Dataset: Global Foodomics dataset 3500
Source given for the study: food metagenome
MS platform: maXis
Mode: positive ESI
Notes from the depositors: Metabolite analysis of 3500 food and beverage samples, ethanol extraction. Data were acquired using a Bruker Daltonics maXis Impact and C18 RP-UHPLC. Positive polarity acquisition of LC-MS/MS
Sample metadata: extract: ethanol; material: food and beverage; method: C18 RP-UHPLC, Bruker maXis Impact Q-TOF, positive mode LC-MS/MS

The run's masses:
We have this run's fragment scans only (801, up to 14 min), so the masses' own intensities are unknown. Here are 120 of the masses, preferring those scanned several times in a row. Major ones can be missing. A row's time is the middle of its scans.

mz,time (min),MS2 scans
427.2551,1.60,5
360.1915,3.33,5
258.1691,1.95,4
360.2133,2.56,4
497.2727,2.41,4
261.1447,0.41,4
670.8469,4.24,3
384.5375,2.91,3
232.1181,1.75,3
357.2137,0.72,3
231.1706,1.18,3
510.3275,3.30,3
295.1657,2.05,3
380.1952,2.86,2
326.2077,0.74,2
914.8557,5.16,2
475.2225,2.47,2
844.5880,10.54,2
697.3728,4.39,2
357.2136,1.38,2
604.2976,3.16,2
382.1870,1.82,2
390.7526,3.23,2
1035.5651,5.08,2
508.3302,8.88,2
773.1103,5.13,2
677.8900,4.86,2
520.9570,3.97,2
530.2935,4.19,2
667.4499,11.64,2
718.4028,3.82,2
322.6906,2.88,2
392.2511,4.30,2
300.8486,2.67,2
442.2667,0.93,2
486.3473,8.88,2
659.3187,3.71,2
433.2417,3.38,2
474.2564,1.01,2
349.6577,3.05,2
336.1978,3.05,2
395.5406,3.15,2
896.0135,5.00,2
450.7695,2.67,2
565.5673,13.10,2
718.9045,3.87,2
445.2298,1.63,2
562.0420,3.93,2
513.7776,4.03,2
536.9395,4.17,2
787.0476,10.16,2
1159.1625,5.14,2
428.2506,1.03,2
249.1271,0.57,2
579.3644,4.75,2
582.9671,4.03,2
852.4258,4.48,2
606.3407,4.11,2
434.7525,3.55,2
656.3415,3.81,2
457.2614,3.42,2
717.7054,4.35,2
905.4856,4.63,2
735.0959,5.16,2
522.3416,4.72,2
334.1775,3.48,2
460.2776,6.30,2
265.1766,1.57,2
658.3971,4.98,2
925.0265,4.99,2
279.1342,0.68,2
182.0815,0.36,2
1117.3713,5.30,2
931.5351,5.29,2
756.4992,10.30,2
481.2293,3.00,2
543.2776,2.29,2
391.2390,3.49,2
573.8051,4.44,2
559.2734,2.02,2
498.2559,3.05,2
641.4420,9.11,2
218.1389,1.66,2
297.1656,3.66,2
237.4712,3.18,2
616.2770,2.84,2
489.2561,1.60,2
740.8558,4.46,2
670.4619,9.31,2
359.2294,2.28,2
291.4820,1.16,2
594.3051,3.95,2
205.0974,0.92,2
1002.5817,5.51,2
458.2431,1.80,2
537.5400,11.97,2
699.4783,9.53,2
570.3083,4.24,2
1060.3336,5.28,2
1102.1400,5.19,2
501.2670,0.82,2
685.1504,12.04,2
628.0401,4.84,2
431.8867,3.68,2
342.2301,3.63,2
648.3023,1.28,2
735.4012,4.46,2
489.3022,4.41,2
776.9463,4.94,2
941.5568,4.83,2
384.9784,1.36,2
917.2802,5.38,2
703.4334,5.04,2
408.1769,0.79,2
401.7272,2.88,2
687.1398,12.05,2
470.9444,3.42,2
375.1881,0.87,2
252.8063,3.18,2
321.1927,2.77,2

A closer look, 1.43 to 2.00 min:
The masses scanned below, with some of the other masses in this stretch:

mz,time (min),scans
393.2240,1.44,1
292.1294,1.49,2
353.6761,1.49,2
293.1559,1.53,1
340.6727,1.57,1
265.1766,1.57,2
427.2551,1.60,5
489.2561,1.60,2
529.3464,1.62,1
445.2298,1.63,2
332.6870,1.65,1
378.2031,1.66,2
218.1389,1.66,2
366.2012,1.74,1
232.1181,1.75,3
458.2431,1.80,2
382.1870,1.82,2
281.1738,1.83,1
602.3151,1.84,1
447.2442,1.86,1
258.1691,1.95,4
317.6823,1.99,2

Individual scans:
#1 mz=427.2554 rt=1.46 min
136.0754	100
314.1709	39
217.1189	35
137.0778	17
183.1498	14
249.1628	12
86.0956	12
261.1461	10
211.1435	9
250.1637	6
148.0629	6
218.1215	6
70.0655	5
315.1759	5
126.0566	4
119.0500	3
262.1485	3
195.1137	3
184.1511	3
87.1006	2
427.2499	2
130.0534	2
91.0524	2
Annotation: Tentative composition C20H35N4O6+. (p = 0.52).
Peaks: m/z 70.0655 C4H8N+; m/z 86.0956 C5H12N+; m/z 136.0754 C8H10NO+; m/z 183.1498 C10H19N2O+; m/z 211.1435 C11H19N2O2+; m/z 217.1189 C9H17N2O4+; m/z 314.1709 C14H24N3O5+ loss of C6H11NO

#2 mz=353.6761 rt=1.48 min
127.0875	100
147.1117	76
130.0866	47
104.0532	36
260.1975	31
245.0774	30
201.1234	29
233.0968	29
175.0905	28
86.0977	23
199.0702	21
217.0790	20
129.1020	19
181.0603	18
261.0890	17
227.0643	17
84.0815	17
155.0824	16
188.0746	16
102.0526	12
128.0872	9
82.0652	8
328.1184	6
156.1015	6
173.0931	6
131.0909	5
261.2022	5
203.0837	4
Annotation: By mass alone: 130.0866 C6H12NO2+, 127.0875 C6H11N2O+, 84.0815 C5H10N+, 82.0652 C5H8N+. Often a marker: 84.0815 (lysine or pipecolate immonium); isomers are possible. Formula: undetermined. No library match.

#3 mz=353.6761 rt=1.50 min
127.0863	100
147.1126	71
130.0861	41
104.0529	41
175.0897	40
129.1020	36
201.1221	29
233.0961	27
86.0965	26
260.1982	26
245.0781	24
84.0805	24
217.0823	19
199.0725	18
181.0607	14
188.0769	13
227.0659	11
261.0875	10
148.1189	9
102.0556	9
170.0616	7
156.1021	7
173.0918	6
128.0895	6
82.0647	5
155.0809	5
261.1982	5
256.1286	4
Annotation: By mass alone: 147.1126 C6H15N2O2+, 102.0556 C4H8NO2+, 86.0965 C5H12N+, 84.0805 C5H10N+, 82.0647 C5H8N+. Often a marker: 86.0965 (leucine or isoleucine immonium), 84.0805 (lysine or pipecolate immonium); isomers are possible. Formula: undetermined. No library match.

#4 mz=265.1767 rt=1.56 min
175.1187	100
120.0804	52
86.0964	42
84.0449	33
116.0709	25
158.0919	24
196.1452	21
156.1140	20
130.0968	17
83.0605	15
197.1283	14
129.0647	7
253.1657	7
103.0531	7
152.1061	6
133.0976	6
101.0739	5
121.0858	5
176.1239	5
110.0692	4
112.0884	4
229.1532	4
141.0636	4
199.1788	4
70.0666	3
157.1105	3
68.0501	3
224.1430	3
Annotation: By mass alone: 130.0968 C5H12N3O+, 116.0709 C5H10NO2+, 86.0964 C5H12N+. Often a marker: 86.0964 (leucine or isoleucine immonium); isomers are possible. Formula: undetermined. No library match.

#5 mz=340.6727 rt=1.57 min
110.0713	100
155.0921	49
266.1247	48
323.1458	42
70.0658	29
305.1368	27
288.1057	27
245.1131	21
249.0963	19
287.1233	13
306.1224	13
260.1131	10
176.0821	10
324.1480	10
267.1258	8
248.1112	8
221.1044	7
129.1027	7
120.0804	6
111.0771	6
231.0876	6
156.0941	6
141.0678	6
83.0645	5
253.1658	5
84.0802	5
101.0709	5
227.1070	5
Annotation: By mass alone: 129.1027 C6H13N2O+, 84.0802 C5H10N+, 70.0658 C4H8N+. Often a marker: 70.0658 (proline immonium); isomers are possible. Formula: undetermined. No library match.

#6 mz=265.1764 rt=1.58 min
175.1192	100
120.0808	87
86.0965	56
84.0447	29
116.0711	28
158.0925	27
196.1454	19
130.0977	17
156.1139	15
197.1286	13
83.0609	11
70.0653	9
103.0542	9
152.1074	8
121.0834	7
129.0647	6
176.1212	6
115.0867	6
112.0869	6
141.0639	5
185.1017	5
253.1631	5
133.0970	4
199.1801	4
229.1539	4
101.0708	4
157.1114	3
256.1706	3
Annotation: By mass alone: 116.0711 C5H10NO2+, 115.0867 C5H11N2O+, 86.0965 C5H12N+, 70.0653 C4H8N+. Often a marker: 86.0965 (leucine or isoleucine immonium); isomers are possible. Formula: undetermined. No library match.

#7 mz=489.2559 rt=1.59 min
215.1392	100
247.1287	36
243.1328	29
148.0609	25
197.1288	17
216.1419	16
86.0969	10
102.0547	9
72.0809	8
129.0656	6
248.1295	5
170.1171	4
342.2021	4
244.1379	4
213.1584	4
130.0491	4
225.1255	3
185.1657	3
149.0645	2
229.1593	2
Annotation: Likely formula C21H36N4O9 ([M+H]+, ion C21H37N4O9+). (p = 0.96). Class: Polypeptides.
Candidates for C21H36N4O9 [M+H]+, with the chance of each: CC(C)CC(NC(=O)C(N)CCC(=O)O)C(=O)NC(C(=O)NC(CCC(=O)O)C(=O)O)C(C)C (in silico): 6%; CCC(C)C(NC(=O)C(N)CCC(=O)O)C(=O)NC(C(=O)NC(CCC(=O)O)C(=O)O)C(C)C (in silico): 4%; none of these: 90%
Peaks: m/z 72.0809 C4H10N+; m/z 86.0969 C5H12N+; m/z 102.0547 C4H8NO2+; m/z 129.0656 C5H9N2O2+; m/z 148.0609 C5H10NO4+; m/z 170.1171 C9H16NO2+; m/z 197.1288 C10H17N2O2+; m/z 215.1392 C10H19N2O3+; m/z 243.1328 C11H19N2O4+; m/z 247.1287 C10H19N2O5+

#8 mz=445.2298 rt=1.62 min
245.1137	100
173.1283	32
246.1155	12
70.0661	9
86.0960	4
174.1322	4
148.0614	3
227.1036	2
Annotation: Likely formula C19H32N4O8 ([M+H]+, ion C19H33N4O8+). (p = 1.00). Class: Polypeptides.
Peaks: m/z 70.0661 C4H8N+; m/z 173.1283 C8H17N2O2+; m/z 245.1137 C10H17N2O5+

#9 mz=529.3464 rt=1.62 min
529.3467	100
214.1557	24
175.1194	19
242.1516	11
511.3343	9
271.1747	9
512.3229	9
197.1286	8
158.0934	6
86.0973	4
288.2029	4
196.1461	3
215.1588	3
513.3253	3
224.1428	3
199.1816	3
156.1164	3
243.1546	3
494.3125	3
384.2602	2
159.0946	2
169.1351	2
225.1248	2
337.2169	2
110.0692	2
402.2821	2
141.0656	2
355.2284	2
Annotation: Likely formula C23H44N8O6 ([M+H]+, ion C23H45N8O6+). (p = 0.98). Class: Polypeptides.
Peaks: m/z 86.0973 C5H12N+; m/z 141.0656 C6H9N2O2+; m/z 175.1194 C6H15N4O2+; m/z 197.1286 C10H17N2O2+; m/z 199.1816 C11H23N2O+; m/z 214.1557 C10H20N3O2+; m/z 224.1428 C16H18N+; m/z 271.1747 C10H21N7O2+•; m/z 288.2029 C12H26N5O3+; m/z 355.2284 C12H31N6O6+ loss of C11H14N2; m/z 384.2602 C18H34N5O4+ loss of C5H11N3O2; m/z 402.2821 C17H36N7O4+ loss of C6H9NO2; m/z 511.3343 C23H43N8O5+ loss of H2O; m/z 529.3467 C23H45N8O6+ (precursor)

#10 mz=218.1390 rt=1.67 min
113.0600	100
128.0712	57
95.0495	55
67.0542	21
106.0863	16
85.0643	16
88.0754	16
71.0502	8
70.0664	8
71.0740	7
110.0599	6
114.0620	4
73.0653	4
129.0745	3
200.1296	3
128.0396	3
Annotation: Composition C10H20NO4+; not identified further. (p = 1.00).
Peaks: m/z 67.0542 C5H7+ loss of C5H13NO4; m/z 85.0643 C5H9O+ loss of C5H11NO3; m/z 88.0754 C4H10NO+ loss of C6H10O3; m/z 95.0495 C6H7O+; m/z 106.0863 C4H12NO2+ loss of C6H8O2; m/z 110.0599 C6H8NO+; m/z 113.0600 C6H9O2+ loss of C4H11NO2; m/z 128.0712 C6H10NO2+ loss of C4H10O2

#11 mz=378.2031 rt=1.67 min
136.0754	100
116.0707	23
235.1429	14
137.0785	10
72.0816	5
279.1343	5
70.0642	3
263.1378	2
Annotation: Likely formula C19H27N3O5 ([M+H]+, ion C19H28N3O5+). (p = 0.97). Class: Carboxylic acids and derivatives.
Candidates for C19H27N3O5 [M+H]+, with the chance of each: Val-Tyr-Pro, CC(C)C(N)C(=O)NC(Cc1ccc(O)cc1)C(=O)N1CCCC1C(=O)O: 27%; Tyr-Val-Pro, CC(C)C(NC(=O)C(N)Cc1ccc(O)cc1)C(=O)N1CCCC1C(=O)O: 20%; none of these: 53%
Peaks: m/z 72.0816 C4H10N+; m/z 116.0707 C5H10NO2+; m/z 136.0754 C8H10NO+; m/z 235.1429 C13H19N2O2+ loss of C6H9NO3; m/z 279.1343 C14H19N2O4+ loss of C5H9NO

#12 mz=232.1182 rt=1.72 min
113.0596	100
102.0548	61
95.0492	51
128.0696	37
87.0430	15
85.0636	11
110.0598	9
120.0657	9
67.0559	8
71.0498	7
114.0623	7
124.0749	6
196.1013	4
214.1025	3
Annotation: Likely formula C10H17NO5 ([M+H]+, ion C10H18NO5+). (p = 0.87).
Candidates for C10H17NO5 [M+H]+, with the chance of each: CC(=CC(=O)N(O)CCCC(=O)O)CCO (in silico): 18%; none of these: 82%
Peaks: m/z 71.0498 C4H7O+ loss of C6H11NO4; m/z 95.0492 C6H7O+ loss of C4H11NO4; m/z 102.0548 C4H8NO2+ loss of C6H10O3; m/z 110.0598 C6H8NO+ loss of C4H10O4; m/z 113.0596 C6H9O2+ loss of C4H9NO3; m/z 124.0749 C7H10NO+ loss of C3H8O4; m/z 128.0696 C6H10NO2+ loss of C4H8O3

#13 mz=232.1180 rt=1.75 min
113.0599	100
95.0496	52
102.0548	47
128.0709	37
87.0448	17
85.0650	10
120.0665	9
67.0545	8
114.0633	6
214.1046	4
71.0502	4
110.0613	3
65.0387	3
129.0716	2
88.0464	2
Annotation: Likely formula C10H17NO5 ([M+H]+, ion C10H18NO5+). (p = 0.86).
Candidates for C10H17NO5 [M+H]+, with the chance of each: CC(=CC(=O)N(O)CCCC(=O)O)CCO (in silico): 18%; none of these: 82%
Peaks: m/z 67.0545 C5H7+ loss of C5H11NO5; m/z 85.0650 C5H9O+ loss of C5H9NO4; m/z 87.0448 C4H7O2+ loss of C6H11NO3; m/z 95.0496 C6H7O+ loss of C4H11NO4; m/z 102.0548 C4H8NO2+ loss of C6H10O3; m/z 113.0599 C6H9O2+ loss of C4H9NO3; m/z 128.0709 C6H10NO2+ loss of C4H8O3

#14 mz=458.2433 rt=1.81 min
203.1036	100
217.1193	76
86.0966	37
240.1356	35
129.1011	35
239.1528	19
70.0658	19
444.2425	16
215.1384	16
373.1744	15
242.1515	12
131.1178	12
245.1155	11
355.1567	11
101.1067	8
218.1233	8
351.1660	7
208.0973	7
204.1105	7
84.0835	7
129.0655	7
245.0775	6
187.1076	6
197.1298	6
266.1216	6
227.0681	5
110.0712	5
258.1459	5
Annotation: By mass alone: 129.0655 C5H9N2O2+, 101.1067 C5H13N2+, 86.0966 C5H12N+, 70.0658 C4H8N+. Often a marker: 86.0966 (leucine or isoleucine immonium), 70.0658 (proline immonium); isomers are possible. Formula: undetermined. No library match.

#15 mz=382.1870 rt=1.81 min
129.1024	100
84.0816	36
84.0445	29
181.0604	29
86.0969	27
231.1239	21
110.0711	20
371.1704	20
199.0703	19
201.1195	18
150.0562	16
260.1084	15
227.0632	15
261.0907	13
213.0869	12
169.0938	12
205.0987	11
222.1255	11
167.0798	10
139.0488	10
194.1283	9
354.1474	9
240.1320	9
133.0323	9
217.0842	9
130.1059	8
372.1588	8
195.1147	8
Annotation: By mass alone: 129.1024 C6H13N2O+, 110.0711 C5H8N3+, 86.0969 C5H12N+, 84.0816 C5H10N+, 84.0445 C4H6NO+. Often a marker: 110.0711 (histidine immonium), 86.0969 (leucine or isoleucine immonium), 84.0816 (lysine or pipecolate immonium); isomers are possible. Formula: undetermined. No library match.

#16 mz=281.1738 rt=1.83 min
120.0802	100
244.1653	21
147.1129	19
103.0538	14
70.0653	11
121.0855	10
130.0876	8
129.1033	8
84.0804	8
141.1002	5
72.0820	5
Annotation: By mass alone: 147.1129 C6H15N2O2+, 103.0538 C8H7+, 84.0804 C5H10N+, 70.0653 C4H8N+. Formula: undetermined. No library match.

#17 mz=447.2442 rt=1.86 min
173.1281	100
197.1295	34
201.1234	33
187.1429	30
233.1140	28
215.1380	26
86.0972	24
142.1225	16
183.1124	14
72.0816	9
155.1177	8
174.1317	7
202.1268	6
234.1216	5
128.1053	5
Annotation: By mass alone: 86.0972 C5H12N+, 72.0816 C4H10N+. Often a marker: 86.0972 (leucine or isoleucine immonium); isomers are possible. Formula: undetermined. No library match.

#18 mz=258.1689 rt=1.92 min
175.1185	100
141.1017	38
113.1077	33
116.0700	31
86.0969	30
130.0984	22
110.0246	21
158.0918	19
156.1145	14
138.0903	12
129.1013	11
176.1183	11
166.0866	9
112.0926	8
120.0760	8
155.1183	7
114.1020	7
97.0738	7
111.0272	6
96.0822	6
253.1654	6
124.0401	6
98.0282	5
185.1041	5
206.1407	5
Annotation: Tentative composition C13H24NO4+. This spectrum alone may not be enough to confirm it. Some main peaks are unassigned, so the spectrum may be mixed.

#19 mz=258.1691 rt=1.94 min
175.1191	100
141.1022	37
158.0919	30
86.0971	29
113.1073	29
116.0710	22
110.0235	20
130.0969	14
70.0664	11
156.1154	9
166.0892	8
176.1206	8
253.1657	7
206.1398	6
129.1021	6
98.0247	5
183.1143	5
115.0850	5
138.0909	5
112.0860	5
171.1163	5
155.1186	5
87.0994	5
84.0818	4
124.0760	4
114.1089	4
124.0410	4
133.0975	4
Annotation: Tentative composition C13H24NO4+. This spectrum alone may not be enough to confirm it.

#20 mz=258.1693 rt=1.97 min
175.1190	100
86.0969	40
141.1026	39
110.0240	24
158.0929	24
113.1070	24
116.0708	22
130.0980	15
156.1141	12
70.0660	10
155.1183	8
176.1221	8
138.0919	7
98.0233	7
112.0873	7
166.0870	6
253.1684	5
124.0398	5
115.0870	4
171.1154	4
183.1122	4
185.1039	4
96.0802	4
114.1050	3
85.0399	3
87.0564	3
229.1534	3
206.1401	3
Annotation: Tentative composition C13H24NO4+. This spectrum alone may not be enough to confirm it.

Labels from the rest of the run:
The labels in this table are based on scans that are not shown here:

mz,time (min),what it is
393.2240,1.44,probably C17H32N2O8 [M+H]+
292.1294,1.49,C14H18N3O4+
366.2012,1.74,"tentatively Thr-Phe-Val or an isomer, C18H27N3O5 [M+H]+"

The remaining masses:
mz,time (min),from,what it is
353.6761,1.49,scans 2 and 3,unknown
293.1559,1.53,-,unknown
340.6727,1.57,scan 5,unknown
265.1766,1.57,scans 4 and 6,unknown
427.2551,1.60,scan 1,tentatively C20H35N4O6+
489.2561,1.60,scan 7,probably C21H36N4O9 [M+H]+
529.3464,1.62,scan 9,probably C23H44N8O6 [M+H]+
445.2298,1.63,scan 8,probably C19H32N4O8 [M+H]+
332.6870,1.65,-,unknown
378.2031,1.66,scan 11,probably C19H27N3O5 [M+H]+
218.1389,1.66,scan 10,C10H20NO4+
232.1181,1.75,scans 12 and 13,probably C10H17NO5 [M+H]+
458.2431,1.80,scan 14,unknown
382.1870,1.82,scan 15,unknown
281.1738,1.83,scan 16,unknown
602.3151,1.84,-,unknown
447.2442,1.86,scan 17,unknown
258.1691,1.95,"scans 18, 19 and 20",tentatively C13H24NO4+ (the spectrum may be mixed)
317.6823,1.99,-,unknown